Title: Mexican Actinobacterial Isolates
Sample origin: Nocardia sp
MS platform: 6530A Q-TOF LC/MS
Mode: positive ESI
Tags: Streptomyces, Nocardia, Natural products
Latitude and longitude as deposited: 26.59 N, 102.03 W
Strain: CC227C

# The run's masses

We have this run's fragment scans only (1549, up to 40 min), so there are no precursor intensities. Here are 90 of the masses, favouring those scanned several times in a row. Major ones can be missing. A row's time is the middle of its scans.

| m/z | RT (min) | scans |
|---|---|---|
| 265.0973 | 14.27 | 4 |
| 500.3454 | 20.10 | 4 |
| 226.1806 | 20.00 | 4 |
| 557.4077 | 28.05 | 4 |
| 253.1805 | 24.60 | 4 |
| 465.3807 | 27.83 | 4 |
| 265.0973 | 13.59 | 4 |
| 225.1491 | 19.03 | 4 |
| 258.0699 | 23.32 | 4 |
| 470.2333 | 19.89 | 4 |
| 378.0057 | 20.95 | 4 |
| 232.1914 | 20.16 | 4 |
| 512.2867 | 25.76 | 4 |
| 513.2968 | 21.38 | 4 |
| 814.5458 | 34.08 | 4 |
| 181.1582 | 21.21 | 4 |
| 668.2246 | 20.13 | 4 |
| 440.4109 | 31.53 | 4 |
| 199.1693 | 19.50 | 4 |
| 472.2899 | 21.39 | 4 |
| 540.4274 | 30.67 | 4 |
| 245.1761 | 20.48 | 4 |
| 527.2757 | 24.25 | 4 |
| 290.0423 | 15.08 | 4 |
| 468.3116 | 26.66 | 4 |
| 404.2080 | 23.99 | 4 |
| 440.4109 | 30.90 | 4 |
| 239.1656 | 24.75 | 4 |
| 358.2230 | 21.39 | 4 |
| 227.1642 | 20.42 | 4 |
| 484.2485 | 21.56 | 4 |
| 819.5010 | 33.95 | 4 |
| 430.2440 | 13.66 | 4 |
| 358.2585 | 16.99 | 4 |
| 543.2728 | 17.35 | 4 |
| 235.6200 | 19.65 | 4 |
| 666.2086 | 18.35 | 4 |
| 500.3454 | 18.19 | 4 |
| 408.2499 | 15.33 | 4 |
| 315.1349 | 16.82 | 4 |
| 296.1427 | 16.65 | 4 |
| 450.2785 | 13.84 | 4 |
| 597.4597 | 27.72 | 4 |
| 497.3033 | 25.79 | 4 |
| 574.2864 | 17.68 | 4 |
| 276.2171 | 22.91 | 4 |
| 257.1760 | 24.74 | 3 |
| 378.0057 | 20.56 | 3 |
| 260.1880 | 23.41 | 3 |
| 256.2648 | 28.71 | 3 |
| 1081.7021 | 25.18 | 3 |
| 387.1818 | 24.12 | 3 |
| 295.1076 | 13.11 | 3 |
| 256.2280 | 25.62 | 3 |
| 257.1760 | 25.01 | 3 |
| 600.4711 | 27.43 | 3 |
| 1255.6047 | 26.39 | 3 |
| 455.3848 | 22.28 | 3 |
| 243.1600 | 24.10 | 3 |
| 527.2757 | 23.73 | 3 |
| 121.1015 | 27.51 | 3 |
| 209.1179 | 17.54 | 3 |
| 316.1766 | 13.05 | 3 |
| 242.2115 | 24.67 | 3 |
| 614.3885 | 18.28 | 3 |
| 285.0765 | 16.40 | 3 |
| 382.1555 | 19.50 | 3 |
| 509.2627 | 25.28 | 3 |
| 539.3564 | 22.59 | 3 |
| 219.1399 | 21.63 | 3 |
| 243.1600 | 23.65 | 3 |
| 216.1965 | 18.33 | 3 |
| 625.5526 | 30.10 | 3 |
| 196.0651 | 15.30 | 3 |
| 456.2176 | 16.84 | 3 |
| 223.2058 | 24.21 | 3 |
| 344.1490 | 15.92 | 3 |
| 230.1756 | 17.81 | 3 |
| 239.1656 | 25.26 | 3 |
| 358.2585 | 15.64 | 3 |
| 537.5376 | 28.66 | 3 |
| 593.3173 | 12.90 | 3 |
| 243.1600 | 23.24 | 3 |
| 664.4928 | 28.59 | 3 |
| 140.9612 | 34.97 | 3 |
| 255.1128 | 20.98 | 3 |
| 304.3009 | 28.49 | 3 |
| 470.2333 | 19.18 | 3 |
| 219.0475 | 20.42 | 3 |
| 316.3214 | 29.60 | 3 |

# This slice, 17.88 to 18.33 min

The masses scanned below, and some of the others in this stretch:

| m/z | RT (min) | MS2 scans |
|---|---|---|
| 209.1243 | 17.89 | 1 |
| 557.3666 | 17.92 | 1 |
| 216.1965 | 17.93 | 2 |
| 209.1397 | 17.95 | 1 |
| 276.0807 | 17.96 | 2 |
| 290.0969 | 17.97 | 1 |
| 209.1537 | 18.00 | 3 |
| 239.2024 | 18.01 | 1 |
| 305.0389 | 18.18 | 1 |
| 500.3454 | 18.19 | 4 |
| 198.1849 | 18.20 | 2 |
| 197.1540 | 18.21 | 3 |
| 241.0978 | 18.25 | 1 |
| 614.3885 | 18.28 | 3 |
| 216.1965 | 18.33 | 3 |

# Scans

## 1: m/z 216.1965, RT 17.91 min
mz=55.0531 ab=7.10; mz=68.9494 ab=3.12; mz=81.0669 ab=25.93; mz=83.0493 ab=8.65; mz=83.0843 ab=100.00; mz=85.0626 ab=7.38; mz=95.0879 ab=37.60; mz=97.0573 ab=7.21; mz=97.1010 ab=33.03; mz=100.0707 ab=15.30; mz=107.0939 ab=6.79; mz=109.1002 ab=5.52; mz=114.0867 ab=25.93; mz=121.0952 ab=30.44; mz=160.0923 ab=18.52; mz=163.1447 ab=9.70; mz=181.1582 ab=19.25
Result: Ion formula C12H26NO2+; adduct and structure open. Some main peaks are unassigned, so the spectrum may be mixed.

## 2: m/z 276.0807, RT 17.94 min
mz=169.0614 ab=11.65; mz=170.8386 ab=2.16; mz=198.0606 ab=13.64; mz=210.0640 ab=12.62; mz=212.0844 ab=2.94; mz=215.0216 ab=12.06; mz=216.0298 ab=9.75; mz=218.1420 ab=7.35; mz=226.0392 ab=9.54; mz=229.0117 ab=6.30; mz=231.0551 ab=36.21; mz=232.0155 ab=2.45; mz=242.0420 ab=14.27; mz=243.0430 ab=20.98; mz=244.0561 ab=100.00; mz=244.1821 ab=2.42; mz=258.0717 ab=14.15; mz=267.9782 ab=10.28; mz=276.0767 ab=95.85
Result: Tentatively Collismycin A, COc1cc(-c2ccccn2)nc(C=NO)c1SC (C13H13N3O2S, [M+H]+). A better scan would help confirm this. (p = 0.63).
Possible structures for C13H13N3O2S [M+H]+ (probability):
- Collismycin A, COc1cc(-c2ccccn2)nc(C=NO)c1SC 0.63
- something else 0.37
Peaks:
- 210.0640 = C12H8N3O+
- 244.0561 = C12H10N3OS+
- 258.0717 = C13H12N3OS+
- 276.0767 = C13H14N3O2S+ (precursor)

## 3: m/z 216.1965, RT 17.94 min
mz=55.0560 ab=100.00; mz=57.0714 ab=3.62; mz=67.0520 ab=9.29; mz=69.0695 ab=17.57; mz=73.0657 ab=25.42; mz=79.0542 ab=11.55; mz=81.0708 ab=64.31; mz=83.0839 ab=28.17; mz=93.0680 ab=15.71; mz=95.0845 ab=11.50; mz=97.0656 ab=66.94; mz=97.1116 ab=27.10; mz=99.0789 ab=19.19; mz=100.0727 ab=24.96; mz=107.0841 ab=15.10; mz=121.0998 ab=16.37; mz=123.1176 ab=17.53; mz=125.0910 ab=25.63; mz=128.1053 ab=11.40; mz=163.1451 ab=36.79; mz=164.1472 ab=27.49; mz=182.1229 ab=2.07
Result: Ion formula C12H26NO2+; adduct and structure open. A better scan would help confirm this. (p = 0.97).
Peaks:
- 55.0560 = C4H7+
- 69.0695 = C5H9+
- 73.0657 = C4H9O+
- 79.0542 = C6H7+
- 81.0708 = C6H9+
- 83.0839 = C6H11+
- 93.0680 = C7H9+
- 95.0845 = C7H11+
- 97.0656 = C6H9O+
- 99.0789 = C6H11O+
- 107.0841 = C8H11+
- 121.0998 = C9H13+
- 123.1176 = C9H15+
- 128.1053 = C7H14NO+

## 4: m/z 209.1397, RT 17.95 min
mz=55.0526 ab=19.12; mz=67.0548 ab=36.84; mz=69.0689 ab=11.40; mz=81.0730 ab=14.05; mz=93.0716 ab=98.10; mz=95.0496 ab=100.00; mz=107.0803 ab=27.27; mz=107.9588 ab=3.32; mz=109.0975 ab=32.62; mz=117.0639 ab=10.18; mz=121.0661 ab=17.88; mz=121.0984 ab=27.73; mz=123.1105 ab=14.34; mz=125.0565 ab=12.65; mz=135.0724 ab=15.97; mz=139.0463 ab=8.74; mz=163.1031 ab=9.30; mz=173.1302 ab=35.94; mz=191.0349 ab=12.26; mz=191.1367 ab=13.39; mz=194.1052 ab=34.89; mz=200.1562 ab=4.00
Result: Small ions: 93.0716 C7H9+. Ranked ion formulas (unconfirmed): C9H21O5+ 0.16.

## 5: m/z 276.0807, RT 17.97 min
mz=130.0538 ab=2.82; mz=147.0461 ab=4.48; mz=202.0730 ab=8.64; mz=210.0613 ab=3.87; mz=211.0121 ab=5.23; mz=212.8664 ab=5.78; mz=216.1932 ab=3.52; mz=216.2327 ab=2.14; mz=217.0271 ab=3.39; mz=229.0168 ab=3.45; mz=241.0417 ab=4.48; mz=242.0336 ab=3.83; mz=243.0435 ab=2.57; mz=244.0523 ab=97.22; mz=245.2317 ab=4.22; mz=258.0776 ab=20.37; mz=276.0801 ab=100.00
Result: [M+H]+ of C13H13N3O2S, probably Collismycin A, COc1cc(-c2ccccn2)nc(C=NO)c1SC. (p = 0.81).
Possible structures for C13H13N3O2S [M+H]+ (probability):
- Collismycin A, COc1cc(-c2ccccn2)nc(C=NO)c1SC 0.81
- something else 0.19
Peaks:
- 241.0417 = C13H9N2OS+
- 244.0523 = C12H10N3OS+
- 276.0801 = C13H14N3O2S+ (precursor)

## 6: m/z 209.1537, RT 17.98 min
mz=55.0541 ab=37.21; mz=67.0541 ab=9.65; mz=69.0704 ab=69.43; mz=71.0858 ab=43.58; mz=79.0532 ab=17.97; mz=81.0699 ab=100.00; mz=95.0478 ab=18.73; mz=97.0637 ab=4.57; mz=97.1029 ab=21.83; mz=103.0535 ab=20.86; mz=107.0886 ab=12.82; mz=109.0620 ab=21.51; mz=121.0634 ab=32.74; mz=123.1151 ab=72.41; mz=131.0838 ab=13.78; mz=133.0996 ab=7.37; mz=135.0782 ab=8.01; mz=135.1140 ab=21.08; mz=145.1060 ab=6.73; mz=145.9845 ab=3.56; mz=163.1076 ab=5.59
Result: Ion formula C13H21O2+; adduct and structure open. (p = 0.97).
Peaks:
- 55.0541 = C4H7+
- 67.0541 = C5H7+
- 69.0704 = C5H9+
- 71.0858 = C5H11+
- 79.0532 = C6H7+
- 81.0699 = C6H9+
- 95.0478 = C6H7O+
- 97.0637 = C6H9O+
- 97.1029 = C7H13+
- 103.0535 = C8H7+
- 121.0634 = C8H9O+
- 123.1151 = C9H15+
- 131.0838 = C10H11+
- 133.0996 = C10H13+

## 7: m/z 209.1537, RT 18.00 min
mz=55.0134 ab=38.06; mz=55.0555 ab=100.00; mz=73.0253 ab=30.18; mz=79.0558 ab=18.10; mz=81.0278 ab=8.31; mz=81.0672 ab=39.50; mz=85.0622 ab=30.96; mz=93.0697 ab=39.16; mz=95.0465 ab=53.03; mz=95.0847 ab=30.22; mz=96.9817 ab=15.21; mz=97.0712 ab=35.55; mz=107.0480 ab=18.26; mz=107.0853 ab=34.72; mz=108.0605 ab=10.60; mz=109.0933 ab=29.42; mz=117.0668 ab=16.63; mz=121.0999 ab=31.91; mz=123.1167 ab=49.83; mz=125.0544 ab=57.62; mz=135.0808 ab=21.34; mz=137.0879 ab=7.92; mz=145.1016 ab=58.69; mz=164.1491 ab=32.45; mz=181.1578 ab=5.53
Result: Tentative composition C13H21O2+. (p = 0.84).
Peaks:
- 55.0555 = C4H7+
- 79.0558 = C6H7+
- 93.0697 = C7H9+
- 95.0847 = C7H11+
- 107.0480 = C7H7O+
- 107.0853 = C8H11+
- 121.0999 = C9H13+
- 123.1167 = C9H15+
- 135.0808 = C9H11O+
- 145.1016 = C11H13+
- 181.1578 = C12H21O+

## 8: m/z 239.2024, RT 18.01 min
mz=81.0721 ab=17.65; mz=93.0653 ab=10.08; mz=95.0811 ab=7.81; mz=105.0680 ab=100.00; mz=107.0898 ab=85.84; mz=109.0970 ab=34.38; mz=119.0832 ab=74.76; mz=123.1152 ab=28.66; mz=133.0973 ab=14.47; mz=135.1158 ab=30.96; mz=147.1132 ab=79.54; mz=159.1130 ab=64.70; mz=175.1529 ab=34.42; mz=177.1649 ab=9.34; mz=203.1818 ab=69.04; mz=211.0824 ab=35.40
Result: Ion formula C15H27O2+; adduct and structure open. Some main peaks are unassigned, so the spectrum may be mixed.

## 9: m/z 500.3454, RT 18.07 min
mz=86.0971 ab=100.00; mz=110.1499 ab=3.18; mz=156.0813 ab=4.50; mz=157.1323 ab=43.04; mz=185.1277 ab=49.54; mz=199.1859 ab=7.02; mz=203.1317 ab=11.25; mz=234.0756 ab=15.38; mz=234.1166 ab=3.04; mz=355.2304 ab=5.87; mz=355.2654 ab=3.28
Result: Ion C24H46N5O6+, likely [M+H]+ of C24H45N5O6; structure open. (p = 0.94). Class: Polypeptides.
Peaks:
- 86.0971 = C5H12N+
- 156.0813 = C11H10N+
- 157.1323 = C8H17N2O+
- 185.1277 = C9H17N2O2+
- 355.2304 = C17H31N4O4+

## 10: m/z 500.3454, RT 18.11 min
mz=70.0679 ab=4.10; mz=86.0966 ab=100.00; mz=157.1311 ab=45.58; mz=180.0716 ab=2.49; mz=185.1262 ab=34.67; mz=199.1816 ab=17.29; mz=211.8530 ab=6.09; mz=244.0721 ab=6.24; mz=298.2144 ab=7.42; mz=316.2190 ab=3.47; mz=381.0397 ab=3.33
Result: Ion C24H46N5O6+, likely [M+H]+ of C24H45N5O6; structure open. (p = 0.96).
Peaks:
- 86.0966 = C5H12N+
- 199.1816 = C11H23N2O+
- 244.0721 = C12H10N3O3+
- 298.2144 = C15H28N3O3+

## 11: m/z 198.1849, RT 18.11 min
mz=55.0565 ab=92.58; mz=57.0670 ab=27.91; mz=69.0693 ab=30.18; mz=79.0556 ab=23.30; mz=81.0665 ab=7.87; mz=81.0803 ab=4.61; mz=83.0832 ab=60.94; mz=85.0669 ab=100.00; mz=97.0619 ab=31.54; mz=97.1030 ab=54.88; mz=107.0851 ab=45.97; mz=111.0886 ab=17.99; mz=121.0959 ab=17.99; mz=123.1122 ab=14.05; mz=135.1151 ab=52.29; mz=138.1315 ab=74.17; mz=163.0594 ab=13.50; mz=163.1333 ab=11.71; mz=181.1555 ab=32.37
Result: Ion formula C12H24NO+; adduct and structure open. Some main peaks are unassigned, so the spectrum may be mixed.

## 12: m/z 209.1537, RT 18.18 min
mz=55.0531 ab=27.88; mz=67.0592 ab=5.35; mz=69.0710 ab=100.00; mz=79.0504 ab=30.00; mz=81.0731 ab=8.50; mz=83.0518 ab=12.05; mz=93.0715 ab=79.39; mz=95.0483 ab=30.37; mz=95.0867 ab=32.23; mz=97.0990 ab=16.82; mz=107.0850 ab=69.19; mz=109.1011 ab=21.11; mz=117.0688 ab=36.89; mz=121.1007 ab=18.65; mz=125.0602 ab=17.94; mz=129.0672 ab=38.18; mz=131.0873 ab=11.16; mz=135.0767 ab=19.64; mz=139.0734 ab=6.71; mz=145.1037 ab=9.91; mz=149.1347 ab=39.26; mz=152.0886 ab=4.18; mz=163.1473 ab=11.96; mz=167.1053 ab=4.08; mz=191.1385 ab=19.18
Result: Ion formula C13H21O2+; adduct and structure open. (p = 1.00).
Peaks:
- 55.0531 = C4H7+
- 69.0710 = C5H9+
- 93.0715 = C7H9+
- 95.0483 = C6H7O+
- 95.0867 = C7H11+
- 107.0850 = C8H11+
- 109.1011 = C8H13+
- 121.1007 = C9H13+
- 125.0602 = C7H9O2+
- 139.0734 = C8H11O2+
- 163.1473 = C12H19+
- 167.1053 = C10H15O2+

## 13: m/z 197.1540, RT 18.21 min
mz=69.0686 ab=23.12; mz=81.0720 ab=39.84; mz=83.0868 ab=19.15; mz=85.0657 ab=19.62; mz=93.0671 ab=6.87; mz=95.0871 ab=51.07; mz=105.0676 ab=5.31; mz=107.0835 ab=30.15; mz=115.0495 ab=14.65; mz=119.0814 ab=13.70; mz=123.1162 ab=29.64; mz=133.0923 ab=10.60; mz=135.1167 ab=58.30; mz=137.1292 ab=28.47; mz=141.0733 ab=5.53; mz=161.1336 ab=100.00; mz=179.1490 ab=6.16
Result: Ion formula C12H21O2+; adduct and structure open. (p = 1.00).
Peaks:
- 69.0686 = C5H9+
- 83.0868 = C6H11+
- 85.0657 = C5H9O+
- 95.0871 = C7H11+
- 107.0835 = C8H11+
- 123.1162 = C9H15+
- 135.1167 = C10H15+
- 161.1336 = C12H17+

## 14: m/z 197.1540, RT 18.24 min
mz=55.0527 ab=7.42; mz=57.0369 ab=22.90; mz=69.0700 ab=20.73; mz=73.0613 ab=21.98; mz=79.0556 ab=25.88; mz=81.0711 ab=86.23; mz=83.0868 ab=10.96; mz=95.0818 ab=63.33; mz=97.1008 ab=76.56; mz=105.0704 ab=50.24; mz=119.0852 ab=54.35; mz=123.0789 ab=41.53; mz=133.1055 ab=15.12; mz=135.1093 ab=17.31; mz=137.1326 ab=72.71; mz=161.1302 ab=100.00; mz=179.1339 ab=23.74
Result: Ion formula C12H21O2+; adduct and structure open. (p = 0.99).
Peaks:
- 55.0527 = C4H7+
- 69.0700 = C5H9+
- 79.0556 = C6H7+
- 81.0711 = C6H9+
- 83.0868 = C6H11+
- 97.1008 = C7H13+
- 105.0704 = C8H9+
- 119.0852 = C9H11+
- 123.0789 = C8H11O+
- 137.1326 = C10H17+

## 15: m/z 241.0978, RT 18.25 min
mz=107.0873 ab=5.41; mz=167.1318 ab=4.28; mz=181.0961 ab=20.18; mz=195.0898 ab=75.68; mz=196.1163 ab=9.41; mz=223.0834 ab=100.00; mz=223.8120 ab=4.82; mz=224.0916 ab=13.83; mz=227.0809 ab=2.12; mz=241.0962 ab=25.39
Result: Ion formula C14H13N2O2+; adduct and structure open.

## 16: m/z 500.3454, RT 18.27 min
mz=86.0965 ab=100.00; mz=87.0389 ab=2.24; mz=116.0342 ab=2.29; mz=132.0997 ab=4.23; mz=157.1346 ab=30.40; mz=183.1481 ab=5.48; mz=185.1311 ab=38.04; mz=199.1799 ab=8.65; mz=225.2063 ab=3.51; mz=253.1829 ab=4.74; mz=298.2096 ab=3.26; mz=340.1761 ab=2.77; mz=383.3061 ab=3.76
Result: Ion C24H46N5O6+, likely [M+H]+ of C24H45N5O6; structure open. (p = 0.96). Class: Polypeptides.
Peaks:
- 86.0965 = C5H12N+
- 157.1346 = C8H17N2O+
- 183.1481 = C10H19N2O+
- 185.1311 = C14H17+
- 199.1799 = C11H23N2O+

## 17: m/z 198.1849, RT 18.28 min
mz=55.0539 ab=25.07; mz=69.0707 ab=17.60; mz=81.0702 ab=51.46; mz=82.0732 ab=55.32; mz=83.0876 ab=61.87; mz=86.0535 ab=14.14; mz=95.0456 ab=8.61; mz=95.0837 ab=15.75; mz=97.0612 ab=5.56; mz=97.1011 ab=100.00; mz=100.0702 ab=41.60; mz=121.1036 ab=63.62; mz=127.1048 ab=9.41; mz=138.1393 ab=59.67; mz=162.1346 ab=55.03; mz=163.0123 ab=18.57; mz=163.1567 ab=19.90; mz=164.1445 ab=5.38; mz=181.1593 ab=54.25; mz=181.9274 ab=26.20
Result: Ion formula C12H24NO+; adduct and structure open. Some main peaks are unassigned, so the spectrum may be mixed.

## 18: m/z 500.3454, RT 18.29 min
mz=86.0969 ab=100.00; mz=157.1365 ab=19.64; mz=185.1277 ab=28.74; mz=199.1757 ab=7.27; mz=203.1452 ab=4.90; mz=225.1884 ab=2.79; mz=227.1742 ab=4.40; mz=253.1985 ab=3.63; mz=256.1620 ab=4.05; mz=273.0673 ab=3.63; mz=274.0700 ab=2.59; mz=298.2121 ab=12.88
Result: Ion C24H46N5O6+, likely [M+H]+ of C24H45N5O6; structure open. (p = 0.96). Class: Polypeptides.
Peaks:
- 86.0969 = C5H12N+
- 185.1277 = C9H17N2O2+
- 227.1742 = C12H23N2O2+
- 256.1620 = C7H22N5O5+
- 298.2121 = C15H28N3O3+

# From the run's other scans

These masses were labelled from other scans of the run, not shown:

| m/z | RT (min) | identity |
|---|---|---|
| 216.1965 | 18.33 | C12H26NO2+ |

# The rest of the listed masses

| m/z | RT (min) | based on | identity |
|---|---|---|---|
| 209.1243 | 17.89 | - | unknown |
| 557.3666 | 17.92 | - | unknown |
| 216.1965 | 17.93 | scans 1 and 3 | probably C12H26NO2+ (the spectrum may be mixed) |
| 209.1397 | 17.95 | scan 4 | unknown |
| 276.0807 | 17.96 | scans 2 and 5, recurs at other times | likely Collismycin A, C13H13N3O2S [M+H]+ (perhaps background, or a peak's tail) |
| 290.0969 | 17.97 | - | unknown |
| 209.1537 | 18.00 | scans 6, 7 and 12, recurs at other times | C13H21O2+ (perhaps background, or a peak's tail) |
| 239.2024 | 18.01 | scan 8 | probably C15H27O2+ (the spectrum may be mixed) |
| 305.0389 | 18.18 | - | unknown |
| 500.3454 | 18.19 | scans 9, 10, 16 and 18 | probably C24H45N5O6 [M+H]+ |
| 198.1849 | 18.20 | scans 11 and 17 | probably C12H24NO+ (the spectrum may be mixed) |
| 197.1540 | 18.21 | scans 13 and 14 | C12H21O2+ |
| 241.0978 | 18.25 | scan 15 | probably C14H13N2O2+ |
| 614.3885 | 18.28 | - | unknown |